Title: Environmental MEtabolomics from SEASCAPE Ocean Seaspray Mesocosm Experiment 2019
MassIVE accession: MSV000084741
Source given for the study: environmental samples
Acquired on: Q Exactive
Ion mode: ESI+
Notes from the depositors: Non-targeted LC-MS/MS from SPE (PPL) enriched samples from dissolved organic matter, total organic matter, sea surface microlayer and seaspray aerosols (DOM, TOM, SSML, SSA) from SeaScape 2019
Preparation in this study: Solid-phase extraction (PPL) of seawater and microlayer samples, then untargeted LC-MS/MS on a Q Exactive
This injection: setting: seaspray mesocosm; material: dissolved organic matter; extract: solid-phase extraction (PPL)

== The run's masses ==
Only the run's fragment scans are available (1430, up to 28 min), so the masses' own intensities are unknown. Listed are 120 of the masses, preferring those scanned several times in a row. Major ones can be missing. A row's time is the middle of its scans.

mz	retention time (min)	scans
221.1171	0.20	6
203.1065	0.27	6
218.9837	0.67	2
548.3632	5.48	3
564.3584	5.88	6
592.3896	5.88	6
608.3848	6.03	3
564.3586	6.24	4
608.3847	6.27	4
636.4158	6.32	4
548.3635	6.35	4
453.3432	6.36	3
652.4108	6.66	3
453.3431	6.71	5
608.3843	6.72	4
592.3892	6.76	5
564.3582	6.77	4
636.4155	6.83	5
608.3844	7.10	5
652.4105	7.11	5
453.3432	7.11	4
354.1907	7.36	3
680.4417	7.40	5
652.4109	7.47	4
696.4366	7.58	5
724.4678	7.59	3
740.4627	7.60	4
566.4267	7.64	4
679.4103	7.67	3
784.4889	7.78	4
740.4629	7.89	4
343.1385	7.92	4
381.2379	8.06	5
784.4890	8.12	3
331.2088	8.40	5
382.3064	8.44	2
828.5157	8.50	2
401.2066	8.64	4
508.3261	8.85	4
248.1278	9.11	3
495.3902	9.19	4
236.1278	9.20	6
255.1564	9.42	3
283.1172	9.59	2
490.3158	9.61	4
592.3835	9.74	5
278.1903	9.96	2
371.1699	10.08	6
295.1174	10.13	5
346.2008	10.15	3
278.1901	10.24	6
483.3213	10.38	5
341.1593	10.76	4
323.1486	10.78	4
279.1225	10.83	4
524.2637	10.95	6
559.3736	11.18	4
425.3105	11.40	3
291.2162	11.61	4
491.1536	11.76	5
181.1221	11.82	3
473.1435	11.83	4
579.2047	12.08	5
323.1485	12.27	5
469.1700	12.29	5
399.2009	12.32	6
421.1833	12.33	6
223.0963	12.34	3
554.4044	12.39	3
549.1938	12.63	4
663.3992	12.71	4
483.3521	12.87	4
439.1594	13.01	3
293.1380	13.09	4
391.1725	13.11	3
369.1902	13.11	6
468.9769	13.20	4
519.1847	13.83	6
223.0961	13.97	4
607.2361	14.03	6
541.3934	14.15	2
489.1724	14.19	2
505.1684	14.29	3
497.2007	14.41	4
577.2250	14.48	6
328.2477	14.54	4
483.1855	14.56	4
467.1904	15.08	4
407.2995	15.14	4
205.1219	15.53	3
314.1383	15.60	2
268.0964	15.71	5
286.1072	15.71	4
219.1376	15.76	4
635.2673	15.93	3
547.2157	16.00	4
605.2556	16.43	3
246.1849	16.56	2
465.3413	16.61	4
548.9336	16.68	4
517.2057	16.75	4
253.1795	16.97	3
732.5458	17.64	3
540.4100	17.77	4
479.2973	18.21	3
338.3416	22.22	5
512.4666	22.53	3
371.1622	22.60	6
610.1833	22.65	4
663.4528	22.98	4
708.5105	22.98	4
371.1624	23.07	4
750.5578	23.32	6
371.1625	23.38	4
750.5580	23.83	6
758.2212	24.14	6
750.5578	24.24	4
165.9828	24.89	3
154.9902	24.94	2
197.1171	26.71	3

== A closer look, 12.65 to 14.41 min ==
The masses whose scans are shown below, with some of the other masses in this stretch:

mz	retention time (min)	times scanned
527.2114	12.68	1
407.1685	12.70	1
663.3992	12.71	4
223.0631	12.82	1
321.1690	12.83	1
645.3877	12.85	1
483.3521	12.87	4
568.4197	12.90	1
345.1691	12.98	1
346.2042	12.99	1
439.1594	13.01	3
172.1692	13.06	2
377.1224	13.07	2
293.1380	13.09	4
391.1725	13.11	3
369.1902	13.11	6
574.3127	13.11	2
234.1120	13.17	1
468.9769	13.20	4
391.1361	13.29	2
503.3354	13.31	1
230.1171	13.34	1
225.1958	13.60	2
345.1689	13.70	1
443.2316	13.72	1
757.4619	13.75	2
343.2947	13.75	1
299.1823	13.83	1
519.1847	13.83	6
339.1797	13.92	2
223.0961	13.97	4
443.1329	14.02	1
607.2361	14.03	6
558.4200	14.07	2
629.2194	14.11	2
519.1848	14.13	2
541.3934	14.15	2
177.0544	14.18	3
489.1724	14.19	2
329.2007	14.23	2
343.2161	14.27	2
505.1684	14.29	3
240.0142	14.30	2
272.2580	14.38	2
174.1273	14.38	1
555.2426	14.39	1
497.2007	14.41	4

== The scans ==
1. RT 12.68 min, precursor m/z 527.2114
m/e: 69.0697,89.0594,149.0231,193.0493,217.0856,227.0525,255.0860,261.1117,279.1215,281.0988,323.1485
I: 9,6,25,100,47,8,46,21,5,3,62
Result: Best ion formula, uncertain: C25H35O12+. This ion alone may not settle the call.
Peak assignments: 69.0697 C5H9+; 89.0594 C4H9O2+; 149.0231 C8H5O3+; 193.0493 C10H9O4+; 217.0856 C13H13O3+; 255.0860 C12H15O6+; 261.1117 C15H17O4+; 279.1215 C15H19O5+; 323.1485 C17H23O6+

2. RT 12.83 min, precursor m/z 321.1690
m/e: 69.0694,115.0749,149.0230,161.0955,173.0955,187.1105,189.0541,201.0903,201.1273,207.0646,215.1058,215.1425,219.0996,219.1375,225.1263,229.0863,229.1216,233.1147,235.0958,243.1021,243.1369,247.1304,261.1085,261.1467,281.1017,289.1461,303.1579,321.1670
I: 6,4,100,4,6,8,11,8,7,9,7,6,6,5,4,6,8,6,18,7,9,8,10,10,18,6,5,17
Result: C18H25O5+; most likely C18H24O5 as [M+H]+. No structure assigned.
Peak assignments: 69.0694 C5H9+; 115.0749 C6H11O2+; 149.0230 C8H5O3+; 161.0955 C11H13O+; 173.0955 C12H13O+; 187.1105 C13H15O+; 189.0541 C11H9O3+; 201.0903 C13H13O2+; 201.1273 C14H17O+; 207.0646 C11H11O4+; 215.1058 C14H15O2+; 215.1425 C15H19O+; 219.1375 C14H19O2+; 225.1263 C16H17O+; 229.1216 C15H17O2+; 235.0958 C13H15O4+; 243.1021 C15H15O3+; 243.1369 C16H19O2+; 303.1579 C18H23O4+; 321.1670 C18H25O5+ (precursor)

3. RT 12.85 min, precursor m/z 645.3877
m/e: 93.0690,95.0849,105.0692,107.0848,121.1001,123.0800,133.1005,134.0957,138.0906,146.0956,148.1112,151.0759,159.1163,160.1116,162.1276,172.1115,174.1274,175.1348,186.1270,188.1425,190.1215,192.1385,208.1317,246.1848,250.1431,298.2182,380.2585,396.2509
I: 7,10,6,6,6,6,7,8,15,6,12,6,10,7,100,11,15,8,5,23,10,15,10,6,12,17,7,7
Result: Fragments with one fitting formula: 174.1274 C12H16N+, 172.1115 C12H14N+, 162.1276 C11H16N+, 160.1116 C11H14N+, 159.1163 C12H15+, 138.0906 C8H12NO+, 134.0957 C9H12N+, 133.1005 C10H13+, 123.0800 C8H11O+, 105.0692 C8H9+, 95.0849 C7H11+.

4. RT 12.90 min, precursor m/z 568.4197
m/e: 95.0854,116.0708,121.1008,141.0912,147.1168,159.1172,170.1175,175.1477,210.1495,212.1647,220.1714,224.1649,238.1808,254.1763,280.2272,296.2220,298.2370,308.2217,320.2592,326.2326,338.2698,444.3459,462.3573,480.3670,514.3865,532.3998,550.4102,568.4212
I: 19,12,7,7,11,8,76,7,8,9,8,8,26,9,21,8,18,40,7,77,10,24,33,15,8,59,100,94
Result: Best ion formula, uncertain: C32H58NO7+.
Peak assignments: 95.0854 C7H11+; 116.0708 C5H10NO2+; 121.1008 C9H13+; 141.0912 C8H13O2+; 147.1168 C11H15+; 159.1172 C12H15+; 170.1175 C9H16NO2+; 175.1477 C13H19+; 212.1647 C12H22NO2+; 224.1649 C13H22NO2+; 280.2272 C17H30NO2+; 296.2220 C17H30NO3+; 298.2370 C17H32NO3+; 308.2217 C18H30NO3+; 326.2326 C18H32NO4+; 462.3573 C28H48NO4+; 480.3670 C28H50NO5+; 532.3998 C32H54NO5+; 550.4102 C32H56NO6+; 568.4212 C32H58NO7+ (precursor)

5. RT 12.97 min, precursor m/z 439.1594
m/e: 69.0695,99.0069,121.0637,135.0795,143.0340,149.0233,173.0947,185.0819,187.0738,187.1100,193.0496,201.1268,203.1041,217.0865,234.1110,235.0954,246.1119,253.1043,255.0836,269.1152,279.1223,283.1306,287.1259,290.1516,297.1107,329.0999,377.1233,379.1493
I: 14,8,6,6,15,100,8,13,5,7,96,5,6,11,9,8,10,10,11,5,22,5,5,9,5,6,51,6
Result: C21H27O10+; most likely C21H26O10 as [M+H]+. No structure assigned.
Peak assignments: 69.0695 C5H9+; 99.0069 C4H3O3+; 121.0637 C8H9O+; 135.0795 C9H11O+; 143.0340 C6H7O4+; 149.0233 C8H5O3+; 193.0496 C10H9O4+; 201.1268 C14H17O+; 217.0865 C13H13O3+; 235.0954 C13H15O4+; 279.1223 C15H19O5+; 297.1107 C18H17O4+; 377.1233 C19H21O8+

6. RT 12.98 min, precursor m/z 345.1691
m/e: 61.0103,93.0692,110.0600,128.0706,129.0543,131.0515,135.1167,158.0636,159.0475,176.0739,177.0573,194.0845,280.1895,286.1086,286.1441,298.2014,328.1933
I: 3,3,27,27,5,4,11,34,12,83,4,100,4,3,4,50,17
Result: Fragments with one fitting formula: 135.1167 C10H15+, 129.0543 C6H9O3+, 128.0706 C6H10NO2+, 110.0600 C6H8NO+.

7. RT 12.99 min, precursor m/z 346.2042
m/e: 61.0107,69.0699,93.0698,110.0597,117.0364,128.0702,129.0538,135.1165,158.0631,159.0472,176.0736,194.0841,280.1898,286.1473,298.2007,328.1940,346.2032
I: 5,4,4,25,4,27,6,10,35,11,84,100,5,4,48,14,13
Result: Best ion formula, uncertain: C17H32NO4S+.
Peak assignments: 61.0107 C2H5S+; 93.0698 C7H9+; 110.0597 C6H8NO+; 117.0364 C5H9OS+; 128.0702 C6H10NO2+; 129.0538 C6H9O3+; 135.1165 C10H15+; 158.0631 C7H12NOS+; 159.0472 C7H11O2S+; 176.0736 C7H14NO2S+; 194.0841 C7H16NO3S+; 280.1898 C16H26NO3+; 298.2007 C16H28NO4+; 328.1940 C17H30NO3S+; 346.2032 C17H32NO4S+ (precursor)

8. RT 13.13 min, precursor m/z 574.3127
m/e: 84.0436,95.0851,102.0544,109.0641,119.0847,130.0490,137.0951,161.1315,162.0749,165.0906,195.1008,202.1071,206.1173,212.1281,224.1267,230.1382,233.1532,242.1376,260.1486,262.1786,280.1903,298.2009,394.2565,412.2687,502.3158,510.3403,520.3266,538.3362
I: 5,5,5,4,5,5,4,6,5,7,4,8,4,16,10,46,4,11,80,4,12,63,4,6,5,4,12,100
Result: Precursor loses HCl to 538.3362. Fragments with one fitting formula: 165.0906 C10H13O2+.

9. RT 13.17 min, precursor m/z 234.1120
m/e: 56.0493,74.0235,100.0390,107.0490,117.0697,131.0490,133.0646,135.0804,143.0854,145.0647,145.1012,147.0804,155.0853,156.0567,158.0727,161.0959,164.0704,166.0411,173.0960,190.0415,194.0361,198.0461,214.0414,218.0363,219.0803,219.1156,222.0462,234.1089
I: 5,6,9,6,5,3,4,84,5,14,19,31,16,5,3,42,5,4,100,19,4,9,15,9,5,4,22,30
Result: Composition C13H16NO3+; not identified further. Class: Phenol ethers.
Peak assignments: 56.0493 C3H6N+; 74.0235 C2H4NO2+; 100.0390 C4H6NO2+; 107.0490 C7H7O+; 117.0697 C9H9+; 133.0646 C9H9O+; 135.0804 C9H11O+; 143.0854 C11H11+; 145.0647 C10H9O+; 145.1012 C11H13+; 147.0804 C10H11O+; 155.0853 C12H11+; 161.0959 C11H13O+; 164.0704 C9H10NO2+; 173.0960 C12H13O+

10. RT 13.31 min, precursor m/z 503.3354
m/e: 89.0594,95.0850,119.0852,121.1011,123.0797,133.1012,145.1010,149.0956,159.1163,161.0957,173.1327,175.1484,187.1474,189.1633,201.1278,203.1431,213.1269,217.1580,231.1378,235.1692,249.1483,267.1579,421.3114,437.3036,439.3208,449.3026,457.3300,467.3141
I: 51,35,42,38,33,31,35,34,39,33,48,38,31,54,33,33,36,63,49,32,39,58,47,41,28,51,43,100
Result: C30H47O6+; most likely C30H46O6 as [M+H]+. No structure assigned.
Peak assignments: 95.0850 C7H11+; 119.0852 C9H11+; 121.1011 C9H13+; 123.0797 C8H11O+; 133.1012 C10H13+; 145.1010 C11H13+; 149.0956 C10H13O+; 159.1163 C12H15+; 161.0957 C11H13O+; 173.1327 C13H17+; 175.1484 C13H19+; 187.1474 C14H19+; 189.1633 C14H21+; 201.1278 C14H17O+; 203.1431 C14H19O+; 213.1269 C15H17O+; 217.1580 C15H21O+; 231.1378 C15H19O2+; 235.1692 C15H23O2+; 249.1483 C15H21O3+; 267.1579 C15H23O4+; 437.3036 C29H41O3+; 439.3208 C29H43O3+; 457.3300 C29H45O4+; 467.3141 C30H43O4+

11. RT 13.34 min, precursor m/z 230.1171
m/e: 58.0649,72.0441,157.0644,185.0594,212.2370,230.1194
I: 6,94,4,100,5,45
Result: C14H16NO2+; most likely C14H15NO2 as [M+H]+. No structure assigned.
Peak assignments: 58.0649 C3H8N+; 72.0441 C3H6NO+; 157.0644 C11H9O+; 185.0594 C12H9O2+; 230.1194 C14H16NO2+ (precursor)
Candidates for C14H15NO2 [M+H]+, with the chance of each: Cc1oc(-c2ccccc2)cc1C(=O)N(C)C (in silico) 15%; something else 85%

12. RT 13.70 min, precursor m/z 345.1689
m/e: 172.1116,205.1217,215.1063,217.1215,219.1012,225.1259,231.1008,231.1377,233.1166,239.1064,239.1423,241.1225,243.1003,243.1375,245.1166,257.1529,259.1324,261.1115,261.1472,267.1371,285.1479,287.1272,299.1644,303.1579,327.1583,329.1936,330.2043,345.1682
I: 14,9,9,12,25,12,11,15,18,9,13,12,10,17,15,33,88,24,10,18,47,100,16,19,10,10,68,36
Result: Composition C20H25O5+; not identified further.
Peak assignments: 205.1217 C13H17O2+; 215.1063 C14H15O2+; 217.1215 C14H17O2+; 219.1012 C13H15O3+; 231.1008 C14H15O3+; 231.1377 C15H19O2+; 233.1166 C14H17O3+; 239.1064 C16H15O2+; 239.1423 C17H19O+; 241.1225 C16H17O2+; 243.1003 C15H15O3+; 243.1375 C16H19O2+; 245.1166 C15H17O3+; 257.1529 C17H21O2+; 259.1324 C16H19O3+; 261.1115 C15H17O4+; 261.1472 C16H21O3+; 267.1371 C18H19O2+; 285.1479 C18H21O3+; 287.1272 C17H19O4+; 299.1644 C19H23O3+; 303.1579 C18H23O4+; 327.1583 C20H23O4+; 345.1682 C20H25O5+ (precursor)

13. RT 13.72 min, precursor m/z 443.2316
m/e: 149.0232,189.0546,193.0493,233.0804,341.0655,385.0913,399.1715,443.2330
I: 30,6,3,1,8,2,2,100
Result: Composition C28H31N2O3+; not identified further. Class: Benzopyrans.
Peak assignments: 149.0232 C8H5O3+; 189.0546 C11H9O3+; 443.2330 C28H31N2O3+ (precursor)

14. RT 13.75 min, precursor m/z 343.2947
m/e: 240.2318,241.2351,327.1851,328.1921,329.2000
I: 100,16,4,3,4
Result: Composition C19H39N2O3+; not identified further. Class: Carboxylic acids and derivatives.
Peak assignments: 240.2318 C15H30NO+

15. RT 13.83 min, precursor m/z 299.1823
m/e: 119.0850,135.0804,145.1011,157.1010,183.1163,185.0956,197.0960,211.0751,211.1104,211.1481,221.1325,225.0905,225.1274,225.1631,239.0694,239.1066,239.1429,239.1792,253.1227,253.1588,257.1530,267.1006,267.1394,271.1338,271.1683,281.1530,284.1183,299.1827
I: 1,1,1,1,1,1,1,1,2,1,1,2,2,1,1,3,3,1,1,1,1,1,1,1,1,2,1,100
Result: Probably not a sample metabolite as such: calcium adduct ion, CaC14H31N2S+.

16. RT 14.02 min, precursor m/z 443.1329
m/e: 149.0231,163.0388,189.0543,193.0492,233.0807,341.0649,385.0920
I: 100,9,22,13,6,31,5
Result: Best ion formula, uncertain: C23H23O9+.
Peak assignments: 149.0231 C8H5O3+; 163.0388 C9H7O3+; 189.0543 C11H9O3+; 193.0492 C10H9O4+; 233.0807 C13H13O4+; 341.0649 C18H13O7+; 385.0920 C20H17O8+

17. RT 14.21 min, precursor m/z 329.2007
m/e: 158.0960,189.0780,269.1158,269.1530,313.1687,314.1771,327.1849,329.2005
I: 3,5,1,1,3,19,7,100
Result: Best ion formula, uncertain: C23H25N2+.
Peak assignments: 158.0960 C11H12N+; 313.1687 C22H21N2+; 314.1771 C22H22N2+•; 329.2005 C23H25N2+ (precursor)

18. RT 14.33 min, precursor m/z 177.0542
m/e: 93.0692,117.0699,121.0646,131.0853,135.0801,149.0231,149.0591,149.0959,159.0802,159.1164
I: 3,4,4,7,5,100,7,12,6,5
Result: Tentatively Monoethyl phthalate, CCOC(=O)c1ccccc1C(=O)O (C10H10O4, [M+H-H2O]+).
Peak assignments: 121.0646 C8H9O+; 149.0231 C8H5O3+; 149.0591 C9H9O2+
Candidates for C10H10O4 [M+H-H2O]+, with the chance of each: Monoethyl phthalate, CCOC(=O)c1ccccc1C(=O)O 64%; something else 36%

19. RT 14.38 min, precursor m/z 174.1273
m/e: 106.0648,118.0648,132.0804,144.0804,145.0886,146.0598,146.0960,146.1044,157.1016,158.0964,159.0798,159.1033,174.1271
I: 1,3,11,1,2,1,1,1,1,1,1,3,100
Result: Likely 2,2,4-Trimethyl-1,2-dihydroquinoline, CC1=CC(C)(C)Nc2ccccc21 (C12H15N, [M+H]+). Class: Quinolines and derivatives.
Peak assignments: 106.0648 C7H8N+; 118.0648 C8H8N+; 132.0804 C9H10N+; 144.0804 C10H10N+; 145.0886 C10H11N+•; 146.0960 C10H12N+; 157.1016 C12H13+; 158.0964 C11H12N+; 159.1033 C11H13N+•; 174.1271 C12H16N+ (precursor)
Candidates for C12H15N [M+H]+, with the chance of each: 2,2,4-Trimethyl-1,2-dihydroquinoline, CC1=CC(C)(C)Nc2ccccc21 86%; something else 14%

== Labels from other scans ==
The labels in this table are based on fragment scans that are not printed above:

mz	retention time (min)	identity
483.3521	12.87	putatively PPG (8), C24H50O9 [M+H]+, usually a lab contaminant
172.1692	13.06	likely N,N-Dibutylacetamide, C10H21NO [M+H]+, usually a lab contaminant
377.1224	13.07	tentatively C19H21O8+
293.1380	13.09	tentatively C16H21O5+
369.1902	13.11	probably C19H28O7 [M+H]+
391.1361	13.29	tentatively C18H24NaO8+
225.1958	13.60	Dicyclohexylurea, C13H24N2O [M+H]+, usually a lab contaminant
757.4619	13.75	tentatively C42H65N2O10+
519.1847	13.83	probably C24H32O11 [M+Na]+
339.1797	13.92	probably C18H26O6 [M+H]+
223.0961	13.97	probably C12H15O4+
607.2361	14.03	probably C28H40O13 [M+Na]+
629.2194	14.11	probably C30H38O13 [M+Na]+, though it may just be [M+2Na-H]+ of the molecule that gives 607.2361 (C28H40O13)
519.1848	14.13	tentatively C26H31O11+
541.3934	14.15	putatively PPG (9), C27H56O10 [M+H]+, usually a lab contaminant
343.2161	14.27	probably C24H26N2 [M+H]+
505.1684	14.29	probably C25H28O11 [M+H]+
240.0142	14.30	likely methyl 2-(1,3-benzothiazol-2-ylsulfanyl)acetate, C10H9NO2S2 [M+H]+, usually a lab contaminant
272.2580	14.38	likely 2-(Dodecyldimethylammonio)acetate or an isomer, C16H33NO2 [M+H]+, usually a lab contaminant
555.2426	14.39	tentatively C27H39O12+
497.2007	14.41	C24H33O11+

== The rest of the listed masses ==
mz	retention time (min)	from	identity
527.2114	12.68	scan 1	tentatively C25H35O12+
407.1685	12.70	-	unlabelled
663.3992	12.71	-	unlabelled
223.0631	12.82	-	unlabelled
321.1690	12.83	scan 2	probably C18H24O5 [M+H]+
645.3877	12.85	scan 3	unlabelled
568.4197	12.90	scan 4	tentatively C32H58NO7+
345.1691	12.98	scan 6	unlabelled
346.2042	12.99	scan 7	tentatively C17H32NO4S+
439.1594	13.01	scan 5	probably C21H26O10 [M+H]+
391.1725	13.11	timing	probably [M+Na]+ of the molecule that gives 369.1902 (C19H28O7)
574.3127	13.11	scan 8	unlabelled
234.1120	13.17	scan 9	C13H16NO3+
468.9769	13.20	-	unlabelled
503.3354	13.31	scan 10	probably C30H46O6 [M+H]+
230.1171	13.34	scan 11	probably C14H15NO2 [M+H]+
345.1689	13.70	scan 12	C20H25O5+
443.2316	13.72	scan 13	C28H31N2O3+
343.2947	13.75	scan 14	C19H39N2O3+
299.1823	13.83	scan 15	probably a calcium adduct ion
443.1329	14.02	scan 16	tentatively C23H23O9+
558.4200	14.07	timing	probably [M+NH4]+ of the molecule that gives 541.3934 (putatively PPG (9)), usually a lab contaminant
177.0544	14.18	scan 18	tentatively Monoethyl phthalate, C10H10O4 [M+H-H2O]+, usually a lab contaminant
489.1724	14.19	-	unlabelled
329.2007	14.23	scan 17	tentatively C23H25N2+
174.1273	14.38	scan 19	likely 2,2,4-Trimethyl-1,2-dihydroquinoline, C12H15N [M+H]+, usually a lab contaminant

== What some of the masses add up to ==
- At 13.11 min, 2 masses probably come from one molecule, C19H28O7: 369.1902 [M+H]+ and 391.1725 [M+Na]+.
- At 14.15 min, 2 masses probably come from one molecule, putatively PPG (9) (C27H56O10), usually a lab contaminant: 541.3934 [M+H]+ and 558.4200 [M+NH4]+.